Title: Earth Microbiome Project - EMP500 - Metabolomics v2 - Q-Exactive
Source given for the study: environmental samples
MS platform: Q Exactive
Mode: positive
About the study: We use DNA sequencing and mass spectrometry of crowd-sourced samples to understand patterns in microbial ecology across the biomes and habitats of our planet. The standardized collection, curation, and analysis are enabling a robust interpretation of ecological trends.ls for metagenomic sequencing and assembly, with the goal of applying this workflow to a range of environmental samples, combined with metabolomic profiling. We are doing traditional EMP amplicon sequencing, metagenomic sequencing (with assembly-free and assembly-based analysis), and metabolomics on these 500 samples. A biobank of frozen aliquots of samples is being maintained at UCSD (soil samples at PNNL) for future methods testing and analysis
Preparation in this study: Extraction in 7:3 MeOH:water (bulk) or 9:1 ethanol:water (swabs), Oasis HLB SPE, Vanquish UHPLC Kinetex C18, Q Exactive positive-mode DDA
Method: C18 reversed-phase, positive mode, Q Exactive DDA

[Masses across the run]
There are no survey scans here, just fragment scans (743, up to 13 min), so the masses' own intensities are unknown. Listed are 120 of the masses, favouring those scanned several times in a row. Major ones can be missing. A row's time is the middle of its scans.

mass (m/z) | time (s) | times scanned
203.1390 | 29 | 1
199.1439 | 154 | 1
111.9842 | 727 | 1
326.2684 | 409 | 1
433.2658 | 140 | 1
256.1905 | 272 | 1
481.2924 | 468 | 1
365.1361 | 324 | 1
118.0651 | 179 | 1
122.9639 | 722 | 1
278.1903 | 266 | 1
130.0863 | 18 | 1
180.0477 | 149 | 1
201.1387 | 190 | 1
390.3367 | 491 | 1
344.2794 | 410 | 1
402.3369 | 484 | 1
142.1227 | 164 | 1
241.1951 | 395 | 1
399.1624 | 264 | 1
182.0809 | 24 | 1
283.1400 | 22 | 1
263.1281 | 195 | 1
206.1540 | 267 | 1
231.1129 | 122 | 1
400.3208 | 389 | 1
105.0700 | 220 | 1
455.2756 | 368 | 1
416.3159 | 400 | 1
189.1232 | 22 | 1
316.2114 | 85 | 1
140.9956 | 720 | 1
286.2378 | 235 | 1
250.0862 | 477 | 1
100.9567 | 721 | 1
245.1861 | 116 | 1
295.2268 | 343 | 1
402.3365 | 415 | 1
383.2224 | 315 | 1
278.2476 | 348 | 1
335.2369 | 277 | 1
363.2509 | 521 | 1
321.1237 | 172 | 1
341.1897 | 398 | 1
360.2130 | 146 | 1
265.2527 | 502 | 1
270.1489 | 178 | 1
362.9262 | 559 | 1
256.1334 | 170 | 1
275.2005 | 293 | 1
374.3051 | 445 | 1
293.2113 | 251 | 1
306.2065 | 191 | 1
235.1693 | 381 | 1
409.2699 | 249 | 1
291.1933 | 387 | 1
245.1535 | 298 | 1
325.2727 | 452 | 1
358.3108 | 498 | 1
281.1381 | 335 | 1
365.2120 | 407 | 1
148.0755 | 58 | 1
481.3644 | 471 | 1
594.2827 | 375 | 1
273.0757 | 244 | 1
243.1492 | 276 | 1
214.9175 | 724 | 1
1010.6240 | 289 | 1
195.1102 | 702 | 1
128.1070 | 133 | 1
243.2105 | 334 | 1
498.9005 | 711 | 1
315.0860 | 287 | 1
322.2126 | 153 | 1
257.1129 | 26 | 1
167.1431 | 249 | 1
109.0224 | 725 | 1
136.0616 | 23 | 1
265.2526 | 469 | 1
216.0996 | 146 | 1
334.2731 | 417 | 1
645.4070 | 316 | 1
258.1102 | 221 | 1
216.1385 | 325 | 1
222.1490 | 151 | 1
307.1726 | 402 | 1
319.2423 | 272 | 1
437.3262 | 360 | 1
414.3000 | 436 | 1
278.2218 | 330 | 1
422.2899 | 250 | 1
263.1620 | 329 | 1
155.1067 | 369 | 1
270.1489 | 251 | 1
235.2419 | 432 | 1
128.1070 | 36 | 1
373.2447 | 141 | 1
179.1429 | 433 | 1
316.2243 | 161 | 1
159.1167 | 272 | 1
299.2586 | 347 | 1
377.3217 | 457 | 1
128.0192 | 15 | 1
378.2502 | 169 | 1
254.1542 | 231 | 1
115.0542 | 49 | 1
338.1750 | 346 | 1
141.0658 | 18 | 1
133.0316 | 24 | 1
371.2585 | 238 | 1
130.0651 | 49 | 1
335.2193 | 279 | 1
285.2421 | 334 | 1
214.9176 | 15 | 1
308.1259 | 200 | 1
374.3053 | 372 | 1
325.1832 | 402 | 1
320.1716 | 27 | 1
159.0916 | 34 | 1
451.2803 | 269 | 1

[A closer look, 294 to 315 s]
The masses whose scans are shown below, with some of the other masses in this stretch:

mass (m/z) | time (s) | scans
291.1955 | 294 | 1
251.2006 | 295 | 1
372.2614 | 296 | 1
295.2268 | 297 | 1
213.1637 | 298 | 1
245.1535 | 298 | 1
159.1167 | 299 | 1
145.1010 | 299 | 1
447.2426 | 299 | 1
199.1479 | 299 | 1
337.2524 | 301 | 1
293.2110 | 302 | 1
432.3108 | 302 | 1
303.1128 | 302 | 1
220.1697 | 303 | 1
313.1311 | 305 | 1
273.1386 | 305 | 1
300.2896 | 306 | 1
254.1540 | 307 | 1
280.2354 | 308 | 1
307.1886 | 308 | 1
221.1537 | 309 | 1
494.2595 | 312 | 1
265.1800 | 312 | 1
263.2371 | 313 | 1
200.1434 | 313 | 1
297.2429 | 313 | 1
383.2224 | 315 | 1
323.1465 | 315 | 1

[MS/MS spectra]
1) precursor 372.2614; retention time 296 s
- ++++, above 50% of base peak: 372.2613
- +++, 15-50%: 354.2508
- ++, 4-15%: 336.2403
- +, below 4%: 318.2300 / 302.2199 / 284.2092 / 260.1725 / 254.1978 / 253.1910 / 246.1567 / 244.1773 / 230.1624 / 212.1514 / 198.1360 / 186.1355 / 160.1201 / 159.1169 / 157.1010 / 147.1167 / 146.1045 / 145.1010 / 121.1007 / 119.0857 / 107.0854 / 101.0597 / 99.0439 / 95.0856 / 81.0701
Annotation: The ion is C24H35O3+. The selected precursor is its M+1 isotope peak.

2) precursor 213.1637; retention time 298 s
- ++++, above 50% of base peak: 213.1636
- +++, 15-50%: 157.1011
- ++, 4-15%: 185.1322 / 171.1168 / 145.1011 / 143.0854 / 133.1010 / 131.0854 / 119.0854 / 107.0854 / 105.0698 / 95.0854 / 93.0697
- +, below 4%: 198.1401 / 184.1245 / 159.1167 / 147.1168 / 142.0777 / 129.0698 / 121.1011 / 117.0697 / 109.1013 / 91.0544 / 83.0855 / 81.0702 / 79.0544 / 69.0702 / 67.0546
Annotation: The ion is C16H21+. (p = 1.00).
Peaks:
  67.0546 C5H7+
  69.0702 C5H9+
  79.0544 C6H7+
  81.0702 C6H9+
  83.0855 C6H11+
  91.0544 C7H7+
  93.0697 C7H9+
  95.0854 C7H11+
  105.0698 C8H9+
  107.0854 C8H11+
  109.1013 C8H13+
  117.0697 C9H9+
  119.0854 C9H11+
  121.1011 C9H13+
  129.0698 C10H9+
  131.0854 C10H11+
  133.1010 C10H13+
  143.0854 C11H11+
  145.1011 C11H13+
  147.1168 C11H15+
  157.1011 C12H13+
  159.1167 C12H15+
  171.1168 C13H15+
  185.1322 C14H17+
  198.1401 C15H18+•
  213.1636 precursor

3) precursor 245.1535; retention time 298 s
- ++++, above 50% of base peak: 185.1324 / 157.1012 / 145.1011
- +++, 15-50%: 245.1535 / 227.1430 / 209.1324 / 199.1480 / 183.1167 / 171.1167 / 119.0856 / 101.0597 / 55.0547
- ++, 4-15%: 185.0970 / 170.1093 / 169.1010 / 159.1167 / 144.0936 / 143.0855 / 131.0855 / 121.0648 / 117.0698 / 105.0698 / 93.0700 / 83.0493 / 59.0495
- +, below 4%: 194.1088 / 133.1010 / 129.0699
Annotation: The ion is C16H21O2+. (p = 0.99).
Peaks:
  55.0547 C4H7+
  59.0495 C3H7O+
  83.0493 C5H7O+
  93.0700 C7H9+
  101.0597 C5H9O2+
  105.0698 C8H9+
  117.0698 C9H9+
  119.0856 C9H11+
  121.0648 C8H9O+
  131.0855 C10H11+
  143.0855 C11H11+
  145.1011 C11H13+
  157.1012 C12H13+
  159.1167 C12H15+
  169.1010 C13H13+
  171.1167 C13H15+
  183.1167 C14H15+
  185.0970 C13H13O+
  185.1324 C14H17+
  199.1480 C15H19+
  209.1324 C16H17+
  227.1430 C16H19O+
  245.1535 precursor

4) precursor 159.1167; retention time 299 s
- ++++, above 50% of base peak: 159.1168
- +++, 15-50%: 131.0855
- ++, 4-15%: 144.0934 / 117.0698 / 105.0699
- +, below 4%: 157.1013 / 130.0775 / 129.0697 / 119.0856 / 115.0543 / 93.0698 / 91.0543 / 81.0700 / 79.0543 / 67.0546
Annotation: The ion is C12H15+. (p = 1.00).
Peaks:
  67.0546 C5H7+
  79.0543 C6H7+
  81.0700 C6H9+
  91.0543 C7H7+
  105.0699 C8H9+
  117.0698 C9H9+
  119.0856 C9H11+
  129.0697 C10H9+
  130.0775 C10H10+•
  131.0855 C10H11+
  144.0934 C11H12+•
  159.1168 precursor

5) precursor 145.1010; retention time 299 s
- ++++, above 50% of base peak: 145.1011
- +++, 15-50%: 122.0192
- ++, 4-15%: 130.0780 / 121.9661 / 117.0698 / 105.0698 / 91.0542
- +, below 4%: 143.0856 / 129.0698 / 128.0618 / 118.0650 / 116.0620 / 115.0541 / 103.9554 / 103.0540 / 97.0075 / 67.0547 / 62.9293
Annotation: The ion is C11H13+.

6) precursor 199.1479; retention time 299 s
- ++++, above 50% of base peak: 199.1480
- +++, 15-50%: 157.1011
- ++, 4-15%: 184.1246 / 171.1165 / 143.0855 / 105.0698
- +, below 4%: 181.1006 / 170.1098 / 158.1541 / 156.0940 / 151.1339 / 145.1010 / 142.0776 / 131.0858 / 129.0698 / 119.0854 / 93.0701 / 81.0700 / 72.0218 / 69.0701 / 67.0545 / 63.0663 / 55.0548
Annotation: The ion is C15H19+. (p = 1.00).
Peaks:
  55.0548 C4H7+
  67.0545 C5H7+
  69.0701 C5H9+
  81.0700 C6H9+
  93.0701 C7H9+
  105.0698 C8H9+
  119.0854 C9H11+
  129.0698 C10H9+
  131.0858 C10H11+
  143.0855 C11H11+
  145.1010 C11H13+
  157.1011 C12H13+
  171.1165 C13H15+
  184.1246 C14H16+•
  199.1480 precursor

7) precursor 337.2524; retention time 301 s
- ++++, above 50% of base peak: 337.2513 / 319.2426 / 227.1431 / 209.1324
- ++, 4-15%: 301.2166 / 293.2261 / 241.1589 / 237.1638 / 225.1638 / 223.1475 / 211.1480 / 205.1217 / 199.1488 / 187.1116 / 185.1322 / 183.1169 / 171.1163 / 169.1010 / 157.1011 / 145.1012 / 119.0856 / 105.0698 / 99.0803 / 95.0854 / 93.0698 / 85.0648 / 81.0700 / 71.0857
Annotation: Ion formula probably C24H33O+. (p = 0.84).
Peaks:
  71.0857 C5H11+
  81.0700 C6H9+
  85.0648 C5H9O+
  93.0698 C7H9+
  95.0854 C7H11+
  99.0803 C6H11O+
  105.0698 C8H9+
  119.0856 C9H11+
  145.1012 C11H13+
  157.1011 C12H13+
  169.1010 C13H13+
  171.1163 C13H15+
  183.1169 C14H15+
  185.1322 C14H17+
  187.1116 C13H15O+
  199.1488 C15H19+
  209.1324 C16H17+
  211.1480 C16H19+
  223.1475 C17H19+
  225.1638 C17H21+
  227.1431 C16H19O+
  237.1638 C18H21+
  241.1589 C17H21O+
  293.2261 C22H29+
  319.2426 C24H31+
  337.2513 precursor

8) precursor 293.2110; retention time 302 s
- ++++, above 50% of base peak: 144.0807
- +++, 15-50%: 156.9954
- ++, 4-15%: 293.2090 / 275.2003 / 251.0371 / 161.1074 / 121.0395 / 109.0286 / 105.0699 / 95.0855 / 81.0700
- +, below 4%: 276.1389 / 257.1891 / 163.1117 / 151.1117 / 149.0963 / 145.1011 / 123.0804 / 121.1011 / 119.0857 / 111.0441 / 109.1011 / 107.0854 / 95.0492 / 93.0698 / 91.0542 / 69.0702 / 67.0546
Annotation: Ion formula probably C18H29O3+. Some main peaks are unassigned, so the spectrum may be mixed.

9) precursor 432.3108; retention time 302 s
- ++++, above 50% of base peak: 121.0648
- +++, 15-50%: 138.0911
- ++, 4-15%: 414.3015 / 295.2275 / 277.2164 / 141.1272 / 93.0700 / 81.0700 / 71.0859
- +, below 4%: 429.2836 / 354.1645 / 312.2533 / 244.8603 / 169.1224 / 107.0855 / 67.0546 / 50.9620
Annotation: The ion is C26H42NO4+. (p = 0.99).
Peaks:
  71.0859 C5H11+
  81.0700 C6H9+
  93.0700 C7H9+
  121.0648 C8H9O+
  138.0911 C8H12NO+
  141.1272 C9H17O+
  277.2164 C18H29O2+
  295.2275 C18H31O3+
  414.3015 C26H40NO3+

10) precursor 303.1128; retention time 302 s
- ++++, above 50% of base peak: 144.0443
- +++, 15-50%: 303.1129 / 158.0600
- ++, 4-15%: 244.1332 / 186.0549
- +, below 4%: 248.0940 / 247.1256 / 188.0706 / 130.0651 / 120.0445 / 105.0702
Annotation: Ion C19H15N2O2+, likely [M+H]+ of C19H14N2O2; structure open. (p = 0.82).
Ranked candidates for C19H14N2O2 [M+H]+:
  3-phenyl-5-[(3-phenyl-1,2-oxazol-5-yl)methyl]-1,2-oxazole, c1ccc(-c2cc(Cc3cc(-c4ccccc4)no3)on2)cc1, p=0.09
  Xanthocillin-X monomethylether, [C-]#[N+]C(=Cc1ccc(O)cc1)C(=Cc1ccc(OC)cc1)[N+]#[C-], p=0.03
  not listed, p=0.88
Peaks:
  144.0443 C9H6NO+
  158.0600 C10H8NO+
  186.0549 C11H8NO2+
  303.1129 precursor

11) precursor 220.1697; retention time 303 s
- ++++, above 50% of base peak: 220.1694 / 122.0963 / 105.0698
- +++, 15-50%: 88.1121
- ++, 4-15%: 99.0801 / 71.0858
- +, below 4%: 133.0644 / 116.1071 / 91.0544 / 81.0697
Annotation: Ion C14H22NO+, likely [M+H]+ of C14H21NO; structure open. (p = 0.98).
Peaks:
  71.0858 C5H11+
  88.1121 C5H14N+
  99.0801 C6H11O+
  105.0698 C8H9+
  122.0963 C8H12N+
  220.1694 precursor

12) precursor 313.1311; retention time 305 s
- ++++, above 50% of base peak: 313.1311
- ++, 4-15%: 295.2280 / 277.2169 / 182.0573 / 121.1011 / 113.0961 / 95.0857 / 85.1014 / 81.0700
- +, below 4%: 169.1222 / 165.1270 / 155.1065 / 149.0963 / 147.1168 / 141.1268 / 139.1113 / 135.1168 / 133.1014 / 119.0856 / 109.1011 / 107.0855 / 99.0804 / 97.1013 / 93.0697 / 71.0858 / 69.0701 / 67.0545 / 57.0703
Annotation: Fragments with one fitting formula: 169.1222 C10H17O2+, 165.1270 C11H17O+, 155.1065 C9H15O2+, 149.0963 C10H13O+, 147.1168 C11H15+, 139.1113 C9H15O+, 135.1168 C10H15+, 133.1014 C10H13+, 121.1011 C9H13+, 119.0856 C9H11+, 113.0961 C7H13O+, 109.1011 C8H13+, 107.0855 C8H11+, 99.0804 C6H11O+, 97.1013 C7H13+, 95.0857 C7H11+, 93.0697 C7H9+, 85.1014 C6H13+, 81.0700 C6H9+, 71.0858 C5H11+, 69.0701 C5H9+, 67.0545 C5H7+, 57.0703 C4H9+. No confident formula. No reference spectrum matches.

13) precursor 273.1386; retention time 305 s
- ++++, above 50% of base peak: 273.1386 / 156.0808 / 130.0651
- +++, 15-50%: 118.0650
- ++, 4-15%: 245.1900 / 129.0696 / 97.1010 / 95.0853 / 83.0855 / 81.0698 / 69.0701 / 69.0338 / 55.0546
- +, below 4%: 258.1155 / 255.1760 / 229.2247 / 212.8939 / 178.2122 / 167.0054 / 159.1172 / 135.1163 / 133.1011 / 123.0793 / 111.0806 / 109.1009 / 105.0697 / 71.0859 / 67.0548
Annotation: Ion C19H17N2+, likely [M+H]+ of C19H16N2; structure open. (p = 0.70).
Ranked candidates for C19H16N2 [M+H]+:
  CC=C(c1c[nH]c2ccccc12)c1c[nH]c2ccccc12 (in silico), p=0.07
  CC(=Cc1c[nH]c2ccccc12)c1c[nH]c2ccccc12 (in silico), p=0.03
  not listed, p=0.90
Peaks:
  55.0546 C4H7+
  69.0701 C5H9+
  81.0698 C6H9+
  95.0853 C7H11+
  118.0650 C8H8N+
  129.0696 C10H9+
  130.0651 C9H8N+
  156.0808 C11H10N+
  273.1386 precursor

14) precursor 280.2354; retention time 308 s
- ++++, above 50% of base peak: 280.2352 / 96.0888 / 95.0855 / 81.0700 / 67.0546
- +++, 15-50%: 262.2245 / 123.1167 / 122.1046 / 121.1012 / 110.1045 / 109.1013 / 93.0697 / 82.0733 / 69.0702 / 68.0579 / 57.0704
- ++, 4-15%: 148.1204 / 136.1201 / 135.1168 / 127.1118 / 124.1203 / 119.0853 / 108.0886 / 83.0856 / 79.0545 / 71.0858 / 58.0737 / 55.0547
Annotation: The ion is C18H31O2+. (p = 0.98) Class: Fatty Acyls. The selected precursor is its M+1 isotope peak.

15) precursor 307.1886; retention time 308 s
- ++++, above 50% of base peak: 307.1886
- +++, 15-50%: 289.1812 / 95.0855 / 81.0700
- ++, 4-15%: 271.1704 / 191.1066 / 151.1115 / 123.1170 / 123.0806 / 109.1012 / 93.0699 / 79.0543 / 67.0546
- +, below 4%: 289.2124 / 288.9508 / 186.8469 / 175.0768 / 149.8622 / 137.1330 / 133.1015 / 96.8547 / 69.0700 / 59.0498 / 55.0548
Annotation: Ion formula probably C16H28NaO4+. This scan alone may not settle the call. (p = 0.74).
Peaks:
  55.0548 C4H7+
  59.0498 C3H7O+
  67.0546 C5H7+
  69.0700 C5H9+
  79.0543 C6H7+
  81.0700 C6H9+
  93.0699 C7H9+
  95.0855 C7H11+
  109.1012 C8H13+
  123.0806 C8H11O+
  123.1170 C9H15+
  133.1015 C10H13+
  137.1330 C10H17+
  151.1115 C10H15O+
  307.1886 precursor

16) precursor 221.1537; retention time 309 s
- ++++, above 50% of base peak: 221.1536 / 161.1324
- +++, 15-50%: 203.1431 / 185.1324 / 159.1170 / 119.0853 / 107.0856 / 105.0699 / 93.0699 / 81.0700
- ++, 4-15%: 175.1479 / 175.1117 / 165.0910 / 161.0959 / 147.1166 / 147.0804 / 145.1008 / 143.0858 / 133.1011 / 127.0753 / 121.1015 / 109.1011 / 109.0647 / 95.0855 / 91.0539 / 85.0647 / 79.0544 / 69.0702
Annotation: Ion C14H21O2+, likely [M+H]+ of C14H20O2; structure open. (p = 0.86).
Peaks:
  69.0702 C5H9+
  79.0544 C6H7+
  81.0700 C6H9+
  85.0647 C5H9O+
  91.0539 C7H7+
  93.0699 C7H9+
  95.0855 C7H11+
  105.0699 C8H9+
  107.0856 C8H11+
  109.0647 C7H9O+
  109.1011 C8H13+
  119.0853 C9H11+
  121.1015 C9H13+
  127.0753 C7H11O2+
  133.1011 C10H13+
  143.0858 C11H11+
  145.1008 C11H13+
  147.0804 C10H11O+
  147.1166 C11H15+
  159.1170 C12H15+
  161.0959 C11H13O+
  161.1324 C12H17+
  165.0910 C10H13O2+
  175.1117 C12H15O+
  175.1479 C13H19+
  185.1324 C14H17+
  203.1431 C14H19O+
  221.1536 precursor

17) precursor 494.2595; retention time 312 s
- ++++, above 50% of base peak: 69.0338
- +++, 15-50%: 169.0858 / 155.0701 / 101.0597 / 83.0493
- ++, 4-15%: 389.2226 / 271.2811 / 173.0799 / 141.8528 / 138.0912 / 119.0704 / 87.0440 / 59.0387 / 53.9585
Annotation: Ion C22H40NO11+, likely [M+NH4]+ of C22H36O11; structure open. (p = 0.97). Class: Carboxylic acids and derivatives.
Peaks:
  69.0338 C4H5O+
  83.0493 C5H7O+
  87.0440 C4H7O2+
  101.0597 C5H9O2+
  119.0704 C5H11O3+
  155.0701 C8H11O3+
  169.0858 C9H13O3+
  173.0799 C8H13O4+

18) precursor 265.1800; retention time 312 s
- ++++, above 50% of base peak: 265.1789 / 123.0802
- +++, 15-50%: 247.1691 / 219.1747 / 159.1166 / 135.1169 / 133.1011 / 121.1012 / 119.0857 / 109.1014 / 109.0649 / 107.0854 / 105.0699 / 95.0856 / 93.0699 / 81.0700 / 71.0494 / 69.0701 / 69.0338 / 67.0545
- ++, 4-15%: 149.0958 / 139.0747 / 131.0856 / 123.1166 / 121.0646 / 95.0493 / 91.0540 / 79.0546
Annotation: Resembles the [M+H-H2O]+ spectrum of FA 18:3;O2 (m/z 293.2111); the precursor differs by -C2H4. That gives C16H25O3+. The formula is firmer than the structure.
Peaks:
  67.0545 C5H7+
  69.0338 C4H5O+
  69.0701 C5H9+
  71.0494 C4H7O+
  79.0546 C6H7+
  81.0700 C6H9+
  91.0540 C7H7+
  93.0699 C7H9+
  95.0493 C6H7O+
  95.0856 C7H11+
  105.0699 C8H9+
  107.0854 C8H11+
  109.0649 C7H9O+
  109.1014 C8H13+
  119.0857 C9H11+
  121.0646 C8H9O+
  121.1012 C9H13+
  123.0802 C8H11O+
  123.1166 C9H15+
  131.0856 C10H11+
  133.1011 C10H13+
  135.1169 C10H15+
  149.0958 C10H13O+
  159.1166 C12H15+
  247.1691 C16H23O2+
  265.1789 precursor

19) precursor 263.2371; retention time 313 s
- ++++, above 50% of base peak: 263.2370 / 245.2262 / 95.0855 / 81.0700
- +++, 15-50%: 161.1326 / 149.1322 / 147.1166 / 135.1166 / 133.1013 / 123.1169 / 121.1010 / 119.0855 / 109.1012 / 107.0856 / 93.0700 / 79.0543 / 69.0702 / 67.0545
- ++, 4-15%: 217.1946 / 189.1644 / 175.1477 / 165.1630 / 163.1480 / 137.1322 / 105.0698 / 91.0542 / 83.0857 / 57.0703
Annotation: The ion is C18H31O+. (p = 1.00). Class: Fatty Acyls.
Peaks:
  57.0703 C4H9+
  67.0545 C5H7+
  69.0702 C5H9+
  79.0543 C6H7+
  81.0700 C6H9+
  83.0857 C6H11+
  91.0542 C7H7+
  93.0700 C7H9+
  95.0855 C7H11+
  105.0698 C8H9+
  107.0856 C8H11+
  109.1012 C8H13+
  119.0855 C9H11+
  121.1010 C9H13+
  123.1169 C9H15+
  133.1013 C10H13+
  135.1166 C10H15+
  137.1322 C10H17+
  147.1166 C11H15+
  149.1322 C11H17+
  161.1326 C12H17+
  163.1480 C12H19+
  165.1630 C12H21+
  175.1477 C13H19+
  189.1644 C14H21+
  217.1946 C16H25+
  245.2262 C18H29+
  263.2370 precursor

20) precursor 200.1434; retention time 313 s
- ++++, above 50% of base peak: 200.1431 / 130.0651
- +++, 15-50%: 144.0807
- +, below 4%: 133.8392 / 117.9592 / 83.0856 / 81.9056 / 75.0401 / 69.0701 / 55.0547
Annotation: The ion is C14H18N+. (p = 0.98). Class: Indoles and derivatives.
Ranked candidates for C14H17N [M+H]+:
  3-(4-methylpent-3-enyl)-1H-indole, CC(C)=CCCc1c[nH]c2ccccc12, p=0.47
  3,3-dimethyl-1,2,4,9-tetrahydrocarbazole, CC1(C)CCc2[nH]c3ccccc3c2C1, p=0.07
  1-propan-2-yl-1,2,3,4-tetrahydrocyclopenta[b]indole, CC(C)C1CCc2[nH]c3ccccc3c21, p=0.06
  1,1-dimethyl-2,3,4,9-tetrahydrocarbazole, CC1(C)CCCc2c1[nH]c1ccccc21, p=0.03
  not listed, p=0.37
Peaks:
  130.0651 C9H8N+
  144.0807 C10H10N+
  200.1431 precursor

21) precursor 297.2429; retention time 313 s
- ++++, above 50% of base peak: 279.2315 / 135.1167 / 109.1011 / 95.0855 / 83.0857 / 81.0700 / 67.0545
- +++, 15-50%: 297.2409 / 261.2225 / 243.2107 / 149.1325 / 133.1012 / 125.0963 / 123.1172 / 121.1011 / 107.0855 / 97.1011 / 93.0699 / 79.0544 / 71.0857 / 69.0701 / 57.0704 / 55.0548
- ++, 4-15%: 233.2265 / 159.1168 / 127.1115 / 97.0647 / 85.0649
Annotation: The ion is C18H33O3+. (p = 1.00).
Peaks:
  55.0548 C4H7+
  57.0704 C4H9+
  67.0545 C5H7+
  69.0701 C5H9+
  71.0857 C5H11+
  79.0544 C6H7+
  81.0700 C6H9+
  83.0857 C6H11+
  85.0649 C5H9O+
  93.0699 C7H9+
  95.0855 C7H11+
  97.0647 C6H9O+
  97.1011 C7H13+
  107.0855 C8H11+
  109.1011 C8H13+
  121.1011 C9H13+
  123.1172 C9H15+
  125.0963 C8H13O+
  127.1115 C8H15O+
  133.1012 C10H13+
  135.1167 C10H15+
  149.1325 C11H17+
  159.1168 C12H15+
  233.2265 C17H29+
  243.2107 C18H27+
  279.2315 C18H31O2+
  297.2409 precursor

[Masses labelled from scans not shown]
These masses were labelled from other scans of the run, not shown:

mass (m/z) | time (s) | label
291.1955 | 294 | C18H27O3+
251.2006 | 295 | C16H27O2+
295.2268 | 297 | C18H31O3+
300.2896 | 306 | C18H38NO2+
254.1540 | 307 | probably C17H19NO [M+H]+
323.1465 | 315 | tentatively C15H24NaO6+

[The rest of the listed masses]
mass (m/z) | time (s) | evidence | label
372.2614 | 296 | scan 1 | perhaps an isotope peak of C24H35O3+
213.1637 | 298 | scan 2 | C16H21+
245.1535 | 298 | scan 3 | C16H21O2+
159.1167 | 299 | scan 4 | C12H15+
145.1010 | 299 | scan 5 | probably C11H13+
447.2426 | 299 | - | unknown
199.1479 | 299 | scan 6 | C15H19+
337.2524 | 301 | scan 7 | tentatively C24H33O+
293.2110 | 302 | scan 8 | tentatively C18H29O3+ (the spectrum may be mixed)
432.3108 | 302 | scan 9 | C26H42NO4+
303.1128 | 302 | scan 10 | probably C19H14N2O2 [M+H]+
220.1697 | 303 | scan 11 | probably C14H21NO [M+H]+
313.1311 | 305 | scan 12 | unknown
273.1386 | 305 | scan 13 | probably C19H16N2 [M+H]+
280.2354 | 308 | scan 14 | perhaps an isotope peak of C18H31O2+
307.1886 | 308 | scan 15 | tentatively C16H28NaO4+
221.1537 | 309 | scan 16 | probably C14H20O2 [M+H]+
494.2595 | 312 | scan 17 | probably C22H36O11 [M+NH4]+
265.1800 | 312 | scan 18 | C16H25O3+
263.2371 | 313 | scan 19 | C18H31O+
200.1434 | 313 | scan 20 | C14H18N+
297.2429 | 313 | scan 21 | C18H33O3+
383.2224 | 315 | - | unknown